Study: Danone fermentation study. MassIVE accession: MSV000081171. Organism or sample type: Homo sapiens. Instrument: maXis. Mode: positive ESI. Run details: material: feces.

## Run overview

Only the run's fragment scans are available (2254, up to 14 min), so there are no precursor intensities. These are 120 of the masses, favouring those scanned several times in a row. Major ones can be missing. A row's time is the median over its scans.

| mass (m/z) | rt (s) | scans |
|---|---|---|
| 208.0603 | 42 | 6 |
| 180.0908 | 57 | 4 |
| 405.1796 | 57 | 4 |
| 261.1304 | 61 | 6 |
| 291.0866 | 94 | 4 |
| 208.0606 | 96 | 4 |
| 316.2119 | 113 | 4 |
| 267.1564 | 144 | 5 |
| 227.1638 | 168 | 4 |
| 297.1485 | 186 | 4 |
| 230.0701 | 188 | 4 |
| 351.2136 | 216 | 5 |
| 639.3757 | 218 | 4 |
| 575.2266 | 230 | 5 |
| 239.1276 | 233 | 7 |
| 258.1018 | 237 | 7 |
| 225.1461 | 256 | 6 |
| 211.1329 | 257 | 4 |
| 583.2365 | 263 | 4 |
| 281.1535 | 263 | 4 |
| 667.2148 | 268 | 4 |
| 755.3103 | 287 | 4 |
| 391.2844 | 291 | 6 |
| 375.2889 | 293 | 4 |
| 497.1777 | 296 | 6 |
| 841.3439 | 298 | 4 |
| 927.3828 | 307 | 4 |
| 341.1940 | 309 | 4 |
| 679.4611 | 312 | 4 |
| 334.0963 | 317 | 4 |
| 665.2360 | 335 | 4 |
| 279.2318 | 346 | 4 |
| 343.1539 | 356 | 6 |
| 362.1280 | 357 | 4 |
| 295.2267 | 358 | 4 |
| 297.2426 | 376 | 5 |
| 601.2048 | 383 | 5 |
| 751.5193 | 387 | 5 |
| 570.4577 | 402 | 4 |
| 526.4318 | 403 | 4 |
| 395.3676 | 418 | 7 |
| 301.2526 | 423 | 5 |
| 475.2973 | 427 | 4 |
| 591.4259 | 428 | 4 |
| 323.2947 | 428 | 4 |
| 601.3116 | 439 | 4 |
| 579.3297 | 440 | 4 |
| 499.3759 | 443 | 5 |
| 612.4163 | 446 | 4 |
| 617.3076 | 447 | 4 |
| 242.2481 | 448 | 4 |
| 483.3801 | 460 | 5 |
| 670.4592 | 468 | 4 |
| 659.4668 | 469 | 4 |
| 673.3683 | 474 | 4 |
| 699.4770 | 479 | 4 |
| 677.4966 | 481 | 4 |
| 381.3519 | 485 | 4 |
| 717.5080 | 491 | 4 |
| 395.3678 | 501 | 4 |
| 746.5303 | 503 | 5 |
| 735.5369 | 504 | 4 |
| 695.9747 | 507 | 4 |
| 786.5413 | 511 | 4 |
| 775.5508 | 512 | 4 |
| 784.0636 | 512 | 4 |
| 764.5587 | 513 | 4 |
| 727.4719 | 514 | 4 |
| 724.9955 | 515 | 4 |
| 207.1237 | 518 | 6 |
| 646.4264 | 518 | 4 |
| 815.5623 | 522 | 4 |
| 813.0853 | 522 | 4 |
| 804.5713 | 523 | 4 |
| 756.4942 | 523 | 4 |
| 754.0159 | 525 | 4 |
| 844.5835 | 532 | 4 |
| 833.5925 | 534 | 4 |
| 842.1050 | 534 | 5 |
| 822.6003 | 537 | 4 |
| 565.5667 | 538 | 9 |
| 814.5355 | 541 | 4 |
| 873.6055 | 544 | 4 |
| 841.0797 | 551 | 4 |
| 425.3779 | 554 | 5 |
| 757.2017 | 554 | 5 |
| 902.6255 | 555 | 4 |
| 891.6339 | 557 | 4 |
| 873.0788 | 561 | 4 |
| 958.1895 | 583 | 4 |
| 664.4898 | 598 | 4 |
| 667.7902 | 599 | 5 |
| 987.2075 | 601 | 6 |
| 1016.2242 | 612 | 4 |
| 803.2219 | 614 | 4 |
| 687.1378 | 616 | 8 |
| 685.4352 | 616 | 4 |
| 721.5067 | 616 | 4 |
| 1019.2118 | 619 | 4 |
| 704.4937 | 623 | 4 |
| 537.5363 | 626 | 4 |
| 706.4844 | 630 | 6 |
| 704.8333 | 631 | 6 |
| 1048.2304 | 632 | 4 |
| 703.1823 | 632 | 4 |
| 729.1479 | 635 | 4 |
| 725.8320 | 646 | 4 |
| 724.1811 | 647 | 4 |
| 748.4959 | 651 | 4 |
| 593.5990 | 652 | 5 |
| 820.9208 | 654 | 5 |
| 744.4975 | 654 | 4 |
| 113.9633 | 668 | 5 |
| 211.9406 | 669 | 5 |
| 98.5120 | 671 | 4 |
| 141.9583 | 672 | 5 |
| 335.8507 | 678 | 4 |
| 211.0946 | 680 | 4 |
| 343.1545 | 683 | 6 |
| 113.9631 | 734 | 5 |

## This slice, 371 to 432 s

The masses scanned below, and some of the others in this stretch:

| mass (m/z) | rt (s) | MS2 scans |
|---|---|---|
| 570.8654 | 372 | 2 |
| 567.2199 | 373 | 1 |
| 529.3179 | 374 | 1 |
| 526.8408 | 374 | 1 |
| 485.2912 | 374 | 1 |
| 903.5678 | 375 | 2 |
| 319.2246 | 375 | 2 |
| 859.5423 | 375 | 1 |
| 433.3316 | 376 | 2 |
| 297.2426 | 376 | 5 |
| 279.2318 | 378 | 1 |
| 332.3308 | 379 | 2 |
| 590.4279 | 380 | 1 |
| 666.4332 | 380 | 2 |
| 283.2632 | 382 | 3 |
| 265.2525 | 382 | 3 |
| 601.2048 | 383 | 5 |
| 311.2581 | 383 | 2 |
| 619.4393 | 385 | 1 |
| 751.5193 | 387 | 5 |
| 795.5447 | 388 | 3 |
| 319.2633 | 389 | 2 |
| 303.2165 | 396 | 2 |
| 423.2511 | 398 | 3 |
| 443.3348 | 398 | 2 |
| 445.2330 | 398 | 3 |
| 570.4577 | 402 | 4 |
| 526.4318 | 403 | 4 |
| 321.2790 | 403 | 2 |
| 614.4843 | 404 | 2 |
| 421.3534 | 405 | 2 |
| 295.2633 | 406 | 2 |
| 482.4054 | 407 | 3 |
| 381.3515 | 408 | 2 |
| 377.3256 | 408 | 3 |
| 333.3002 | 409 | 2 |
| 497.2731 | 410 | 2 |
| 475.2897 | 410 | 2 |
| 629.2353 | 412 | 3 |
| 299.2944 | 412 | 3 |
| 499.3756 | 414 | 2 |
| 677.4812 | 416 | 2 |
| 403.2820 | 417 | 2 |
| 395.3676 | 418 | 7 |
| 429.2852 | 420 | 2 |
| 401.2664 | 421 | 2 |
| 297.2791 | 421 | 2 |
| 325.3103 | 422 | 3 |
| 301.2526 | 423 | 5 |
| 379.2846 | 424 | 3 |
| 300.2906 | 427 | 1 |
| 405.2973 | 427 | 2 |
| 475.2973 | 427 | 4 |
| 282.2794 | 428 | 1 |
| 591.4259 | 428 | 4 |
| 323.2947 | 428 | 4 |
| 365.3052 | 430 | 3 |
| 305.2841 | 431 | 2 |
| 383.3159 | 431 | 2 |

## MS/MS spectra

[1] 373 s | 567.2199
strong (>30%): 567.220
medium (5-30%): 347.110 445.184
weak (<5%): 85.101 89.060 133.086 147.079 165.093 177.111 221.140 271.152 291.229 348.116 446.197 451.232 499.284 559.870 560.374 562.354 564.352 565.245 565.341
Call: Tentatively 10-Deacetylbaccatin III, CC(=O)OC12COC1CC(O)C1(C)C(=O)C(O)C3=C(C)C(O)CC(O)(C(OC(=O)c4ccccc4)C21)C3(C)C or a related isomer (C29H36O10, [M+Na]+). Confidence 0.51.
Peak assignments: 85.101 C6H13+; 89.060 C4H9O2+; 133.086 C6H13O3+; 177.111 C8H17O4+; 271.152 C12H24NaO5+; 567.220 C29H36NaO10+ (precursor)
Possible structures for C29H36O10 [M+Na]+ (probability): 10-Deacetylbaccatin III, CC(=O)OC12COC1CC(O)C1(C)C(=O)C(O)C3=C(C)C(O)CC(O)(C(OC(=O)c4ccccc4)C21)C3(C)C, p=0.49; C=C(C)C12OC3(C)OC1C1C(O)C(C)(O)C(O)C4(O)C(O)C(C)=CC4C1(O3)C(C)C2OC(=O)c1ccccc1, p=0.05; not listed, p=0.46

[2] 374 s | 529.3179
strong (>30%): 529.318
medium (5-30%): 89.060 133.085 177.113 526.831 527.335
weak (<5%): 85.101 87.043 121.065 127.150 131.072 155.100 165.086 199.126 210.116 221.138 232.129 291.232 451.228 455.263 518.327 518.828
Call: Ion formula probably C31H45O7+. A better scan would help confirm this.

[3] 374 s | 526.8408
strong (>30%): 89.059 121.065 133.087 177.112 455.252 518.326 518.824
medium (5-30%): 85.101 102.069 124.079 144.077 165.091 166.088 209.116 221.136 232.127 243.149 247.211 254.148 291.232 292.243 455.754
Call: By mass alone: 89.059 C4H9O2+, 85.101 C6H13+. Commonly read as 89.059 (polyethylene glycol unit), though other structures fit.

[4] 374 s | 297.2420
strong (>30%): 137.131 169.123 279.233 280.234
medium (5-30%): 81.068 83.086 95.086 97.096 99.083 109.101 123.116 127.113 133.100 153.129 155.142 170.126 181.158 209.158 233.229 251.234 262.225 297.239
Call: C18H33O3+; most likely C18H32O3 as [M+H]+. No structure assigned. A better scan would help confirm this. Confidence 0.83.
Peak assignments: 83.086 C6H11+; 95.086 C7H11+; 109.101 C8H13+; 123.116 C9H15+; 155.142 C10H19O+; 169.123 C10H17O2+; 181.158 C12H21O+; 279.233 C18H31O2+ (H2O lost); 297.239 C18H33O3+ (precursor)

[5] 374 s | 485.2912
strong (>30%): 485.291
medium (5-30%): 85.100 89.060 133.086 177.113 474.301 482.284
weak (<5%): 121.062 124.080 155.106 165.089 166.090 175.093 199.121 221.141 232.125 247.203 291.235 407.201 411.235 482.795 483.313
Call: By mass alone: 133.086 C6H13O3+, 89.060 C4H9O2+, 85.100 C6H13+. Commonly read as 133.086 (polyethylene glycol unit), 89.060 (polyethylene glycol unit), though other structures fit.

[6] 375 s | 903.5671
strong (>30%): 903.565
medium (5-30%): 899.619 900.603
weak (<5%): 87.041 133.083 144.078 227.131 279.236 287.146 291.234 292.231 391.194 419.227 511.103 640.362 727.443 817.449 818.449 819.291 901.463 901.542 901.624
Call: Ion formula probably C45H84NaO16+. This ion alone may not settle the call.

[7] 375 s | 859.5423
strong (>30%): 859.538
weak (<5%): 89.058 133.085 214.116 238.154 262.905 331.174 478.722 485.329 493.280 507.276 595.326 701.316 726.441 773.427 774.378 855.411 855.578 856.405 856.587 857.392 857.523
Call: Ion formula probably C43H80NaO15+. A better scan would help confirm this.

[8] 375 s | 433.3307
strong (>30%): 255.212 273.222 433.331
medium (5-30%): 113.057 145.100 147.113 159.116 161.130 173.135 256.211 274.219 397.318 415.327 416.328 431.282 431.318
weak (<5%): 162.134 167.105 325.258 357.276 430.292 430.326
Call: Ion formula C27H45O4+; adduct and structure open. A better scan would help confirm this. Confidence 0.96.
Peak assignments: 145.100 C11H13+; 159.116 C12H15+; 255.212 C19H27+; 273.222 C19H29O+; 433.331 C27H45O4+ (precursor)
Possible structures for C27H44O4 [M+H]+ (probability): CC1COC(C2(O)OC3CC4C5CCC6CC(O)CCC6(C)C5CCC4(C)C3C2C)C1, p=0.16; Barbourgenin, CC1C2C(CC3C4CCC5CC(O)CCC5(C)C4CCC32C)OC12CCC(CO)CO2, p=0.07; CC1COC2(OC3CC4C5CCC6CC(O)CCC6(C)C5CCC4(C)C3C2C)C(O)C1, p=0.06; CC1COC2(OC3CC4C5CCC6CC(O)CCC6(C)C5CCC4(C)C3C2C)C1CO, p=0.03; not listed, p=0.68

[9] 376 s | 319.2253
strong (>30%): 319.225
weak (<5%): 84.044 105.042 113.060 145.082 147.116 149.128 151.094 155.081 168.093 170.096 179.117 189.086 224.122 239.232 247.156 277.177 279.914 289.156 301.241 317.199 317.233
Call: Elutes with scan 4, and together they fit one molecule, C18H32O3, as [M+H]+ there and [M+Na]+ here. Going by this scan only: Losses from the precursor: C3H6 to 277.177. By mass alone: 147.116 C11H15+, 113.060 C6H9O2+, 84.044 C4H6NO+. Commonly read as 84.044 (glutamate or glutamine fragment), though other structures fit.

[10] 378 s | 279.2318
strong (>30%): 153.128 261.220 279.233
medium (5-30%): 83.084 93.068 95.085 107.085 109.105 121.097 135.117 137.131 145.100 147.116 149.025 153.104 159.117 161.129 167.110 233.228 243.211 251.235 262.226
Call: Comes out with scan 4, and the two masses fit one molecule, C18H32O3, as [M+H]+ there and [M+H-H2O]+ here. So this ion is probably C18H31O2+.

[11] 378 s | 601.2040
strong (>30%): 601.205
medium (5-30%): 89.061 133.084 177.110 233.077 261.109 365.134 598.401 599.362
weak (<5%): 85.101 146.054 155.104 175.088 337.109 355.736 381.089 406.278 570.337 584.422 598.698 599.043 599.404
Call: Ion formula probably C32H34NaO10+. A better scan would help confirm this.

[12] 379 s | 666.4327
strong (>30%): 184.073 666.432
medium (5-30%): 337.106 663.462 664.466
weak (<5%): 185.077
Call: Probably PC 25:1;O2, C33H64NO10P, as [M+H]+. A better scan would help confirm this. Confidence 0.77.
Peak assignments: 184.073 C5H15NO4P+; 666.432 C33H65NO10P+ (precursor)

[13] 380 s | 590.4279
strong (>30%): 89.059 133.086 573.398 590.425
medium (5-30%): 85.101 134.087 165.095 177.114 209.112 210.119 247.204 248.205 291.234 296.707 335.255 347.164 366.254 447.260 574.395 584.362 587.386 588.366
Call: Ion formula probably C31H60NO9+. Confidence 0.79.
Peak assignments: 85.101 C6H13+; 247.204 C17H27O+; 447.260 C22H39O9+; 573.398 C31H57O9+ (NH3 lost); 574.395 C30H56NO9+ (CH4 lost); 590.425 C31H60NO9+ (precursor)

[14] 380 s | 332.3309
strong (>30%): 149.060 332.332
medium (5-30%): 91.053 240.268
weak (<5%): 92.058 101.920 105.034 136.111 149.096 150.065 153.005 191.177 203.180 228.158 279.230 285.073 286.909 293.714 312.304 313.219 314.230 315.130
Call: Ion formula C23H42N+; adduct and structure open. A better scan would help confirm this.

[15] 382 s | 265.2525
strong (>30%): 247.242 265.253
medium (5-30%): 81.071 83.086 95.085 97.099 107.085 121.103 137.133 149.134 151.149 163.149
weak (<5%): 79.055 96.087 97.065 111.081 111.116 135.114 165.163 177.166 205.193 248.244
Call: Ion formula C18H33O+; adduct and structure open. Confidence 1.00.
Peak assignments: 79.055 C6H7+; 95.085 C7H11+; 97.065 C6H9O+; 107.085 C8H11+; 111.081 C7H11O+; 111.116 C8H15+; 137.133 C10H17+; 151.149 C11H19+; 165.163 C12H21+; 247.242 C18H31+ (H2O lost); 265.253 C18H33O+ (precursor)

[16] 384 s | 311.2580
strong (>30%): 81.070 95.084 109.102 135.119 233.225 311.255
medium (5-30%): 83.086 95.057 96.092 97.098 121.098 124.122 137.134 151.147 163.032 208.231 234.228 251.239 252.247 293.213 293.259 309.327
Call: Ion formula C19H35O3+; adduct and structure open. A better scan would help confirm this.

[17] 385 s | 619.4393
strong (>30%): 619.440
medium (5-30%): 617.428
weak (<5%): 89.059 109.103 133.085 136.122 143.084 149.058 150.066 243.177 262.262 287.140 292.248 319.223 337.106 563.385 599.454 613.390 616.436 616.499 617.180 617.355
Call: Ion formula probably C31H64NaO10+. This ion alone may not settle the call.

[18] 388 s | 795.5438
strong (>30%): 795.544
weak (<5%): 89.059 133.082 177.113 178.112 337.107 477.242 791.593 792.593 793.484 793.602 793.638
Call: Ion formula C39H80NaO14+; adduct and structure open. This ion alone may not settle the call.

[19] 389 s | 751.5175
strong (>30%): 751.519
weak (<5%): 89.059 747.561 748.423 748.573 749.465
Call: Ion formula probably C37H76NaO13+. This ion alone may not settle the call.

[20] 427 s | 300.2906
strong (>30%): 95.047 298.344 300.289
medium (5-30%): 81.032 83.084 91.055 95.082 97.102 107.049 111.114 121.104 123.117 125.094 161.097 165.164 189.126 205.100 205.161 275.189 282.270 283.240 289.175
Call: Ion formula probably C18H38NO2+.

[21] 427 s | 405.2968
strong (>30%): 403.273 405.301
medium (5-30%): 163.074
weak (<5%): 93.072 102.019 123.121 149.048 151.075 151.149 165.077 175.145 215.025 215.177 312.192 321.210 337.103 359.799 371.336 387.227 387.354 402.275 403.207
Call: By mass alone: 102.019 C3H4NO3+.

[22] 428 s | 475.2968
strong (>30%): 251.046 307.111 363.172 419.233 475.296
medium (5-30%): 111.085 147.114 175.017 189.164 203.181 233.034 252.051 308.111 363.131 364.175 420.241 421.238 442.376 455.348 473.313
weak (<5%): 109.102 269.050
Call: Tentatively bis(2,4-ditert-butylphenyl) hydrogen phosphate, CC(C)(C)c1ccc(OP(=O)(O)Oc2ccc(C(C)(C)C)cc2C(C)(C)C)c(C(C)(C)C)c1 (C28H43O4P, [M+H]+). Confidence 0.51.
Peak assignments: 189.164 C14H21+; 251.046 C12H12O4P+; 363.172 C20H28O4P+; 419.233 C24H36O4P+ (C4H8 lost); 420.241 C24H37O4P+•; 475.296 C28H44O4P+ (precursor)
Possible structures for C28H43O4P [M+H]+ (probability): bis(2,4-ditert-butylphenyl) hydrogen phosphate, CC(C)(C)c1ccc(OP(=O)(O)Oc2ccc(C(C)(C)C)cc2C(C)(C)C)c(C(C)(C)C)c1, p=0.51; not listed, p=0.49

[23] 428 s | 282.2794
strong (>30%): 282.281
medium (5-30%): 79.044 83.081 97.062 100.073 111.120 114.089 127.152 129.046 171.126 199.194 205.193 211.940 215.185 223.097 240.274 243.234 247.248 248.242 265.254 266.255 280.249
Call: Ion formula probably C18H36NO+.

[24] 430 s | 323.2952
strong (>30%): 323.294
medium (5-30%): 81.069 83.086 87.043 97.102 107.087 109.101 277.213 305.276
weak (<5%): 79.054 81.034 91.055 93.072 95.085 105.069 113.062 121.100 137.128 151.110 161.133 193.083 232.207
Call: Ion formula C21H39O2+; adduct and structure open.

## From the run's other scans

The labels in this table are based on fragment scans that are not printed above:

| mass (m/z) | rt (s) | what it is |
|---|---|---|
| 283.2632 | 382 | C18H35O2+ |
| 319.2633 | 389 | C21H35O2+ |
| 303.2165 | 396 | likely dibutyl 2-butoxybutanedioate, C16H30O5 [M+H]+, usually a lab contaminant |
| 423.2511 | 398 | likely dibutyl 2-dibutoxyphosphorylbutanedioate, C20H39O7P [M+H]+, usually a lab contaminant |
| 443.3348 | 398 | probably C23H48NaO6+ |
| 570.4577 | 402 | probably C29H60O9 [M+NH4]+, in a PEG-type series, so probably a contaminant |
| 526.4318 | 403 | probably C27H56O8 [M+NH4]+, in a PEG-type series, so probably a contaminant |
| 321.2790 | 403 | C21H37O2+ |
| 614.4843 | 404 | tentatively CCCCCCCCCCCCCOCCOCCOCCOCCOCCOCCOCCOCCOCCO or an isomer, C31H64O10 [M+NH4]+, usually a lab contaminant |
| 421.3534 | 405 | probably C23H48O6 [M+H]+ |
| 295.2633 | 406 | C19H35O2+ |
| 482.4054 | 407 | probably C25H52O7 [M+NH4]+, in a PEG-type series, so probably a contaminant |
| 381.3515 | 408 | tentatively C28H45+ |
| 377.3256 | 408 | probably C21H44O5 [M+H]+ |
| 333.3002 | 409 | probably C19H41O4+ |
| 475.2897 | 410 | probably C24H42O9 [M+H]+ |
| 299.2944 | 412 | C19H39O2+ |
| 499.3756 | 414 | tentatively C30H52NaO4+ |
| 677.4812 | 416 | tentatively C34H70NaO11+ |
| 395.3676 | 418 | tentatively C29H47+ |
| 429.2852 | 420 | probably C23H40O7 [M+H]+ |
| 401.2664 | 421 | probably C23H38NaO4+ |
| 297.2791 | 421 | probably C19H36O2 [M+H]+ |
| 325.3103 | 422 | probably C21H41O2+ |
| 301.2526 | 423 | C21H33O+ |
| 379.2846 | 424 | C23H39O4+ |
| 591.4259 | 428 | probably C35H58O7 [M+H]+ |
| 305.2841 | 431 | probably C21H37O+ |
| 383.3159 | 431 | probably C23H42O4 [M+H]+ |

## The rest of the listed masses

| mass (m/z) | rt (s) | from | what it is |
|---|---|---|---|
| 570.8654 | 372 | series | probably an ethoxylated polymer, one of a series 44.026 Da apart in neutral mass |
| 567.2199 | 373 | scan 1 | tentatively 10-Deacetylbaccatin III or an isomer, C29H36O10 [M+Na]+ |
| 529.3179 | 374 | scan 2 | tentatively C31H45O7+ |
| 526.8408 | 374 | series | probably an ethoxylated polymer, one of a series 44.026 Da apart in neutral mass |
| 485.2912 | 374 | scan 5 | unassigned |
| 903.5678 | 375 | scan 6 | tentatively C45H84NaO16+ |
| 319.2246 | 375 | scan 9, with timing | probably [M+Na]+ of the molecule that gives 297.2426 (C18H32O3) |
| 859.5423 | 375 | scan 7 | tentatively C43H80NaO15+ |
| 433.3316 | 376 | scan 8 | probably C27H45O4+ |
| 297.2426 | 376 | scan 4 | probably C18H32O3 [M+H]+ |
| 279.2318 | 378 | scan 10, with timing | probably [M+H-H2O]+ of the molecule that gives 297.2426 (C18H32O3) |
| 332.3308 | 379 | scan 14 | probably C23H42N+ |
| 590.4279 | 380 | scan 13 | tentatively C31H60NO9+ |
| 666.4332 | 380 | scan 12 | likely PC 25:1;O2, C33H64NO10P [M+H]+ |
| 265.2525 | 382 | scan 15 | C18H33O+ |
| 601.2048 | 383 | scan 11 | tentatively C32H34NaO10+ |
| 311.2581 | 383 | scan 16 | probably C19H35O3+ |
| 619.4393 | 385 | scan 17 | tentatively C31H64NaO10+ |
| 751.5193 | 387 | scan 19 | tentatively C37H76NaO13+ |
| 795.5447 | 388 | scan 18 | probably C39H80NaO14+ |
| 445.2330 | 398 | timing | probably [M+Na]+ of the molecule that gives 423.2511 (likely dibutyl 2-dibutoxyphosphorylbutanedioate), usually a lab contaminant |
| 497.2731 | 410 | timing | probably [M+Na]+ of the molecule that gives 475.2897 (C24H42O9) |
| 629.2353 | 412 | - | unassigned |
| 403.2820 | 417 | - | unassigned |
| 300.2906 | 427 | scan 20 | tentatively C18H38NO2+ |
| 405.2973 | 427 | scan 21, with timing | probably [M+Na]+ of the molecule that gives 383.3159 (C23H42O4) |
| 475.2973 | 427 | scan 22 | tentatively bis(2,4-ditert-butylphenyl) hydrogen phosphate, C28H43O4P [M+H]+, usually a lab contaminant |
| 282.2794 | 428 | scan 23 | tentatively C18H36NO+ |
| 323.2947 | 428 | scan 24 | probably C21H39O2+ |
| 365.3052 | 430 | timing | probably [M+H-H2O]+ of the molecule that gives 383.3159 (C23H42O4) |

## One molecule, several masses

- At 376 s, 3 masses probably come from one molecule, C18H32O3: 297.2426 [M+H]+, 319.2246 [M+Na]+ and 279.2318 [M+H-H2O]+.
- At 398 s, 2 masses probably come from one molecule, likely dibutyl 2-dibutoxyphosphorylbutanedioate (C20H39O7P), usually a lab contaminant: 423.2511 [M+H]+ and 445.2330 [M+Na]+.
- At 410 s, 2 masses probably come from one molecule, C24H42O9: 475.2897 [M+H]+ and 497.2731 [M+Na]+.
- At 431 s, 3 masses probably come from one molecule, C23H42O4: 383.3159 [M+H]+, 405.2973 [M+Na]+ and 365.3052 [M+H-H2O]+.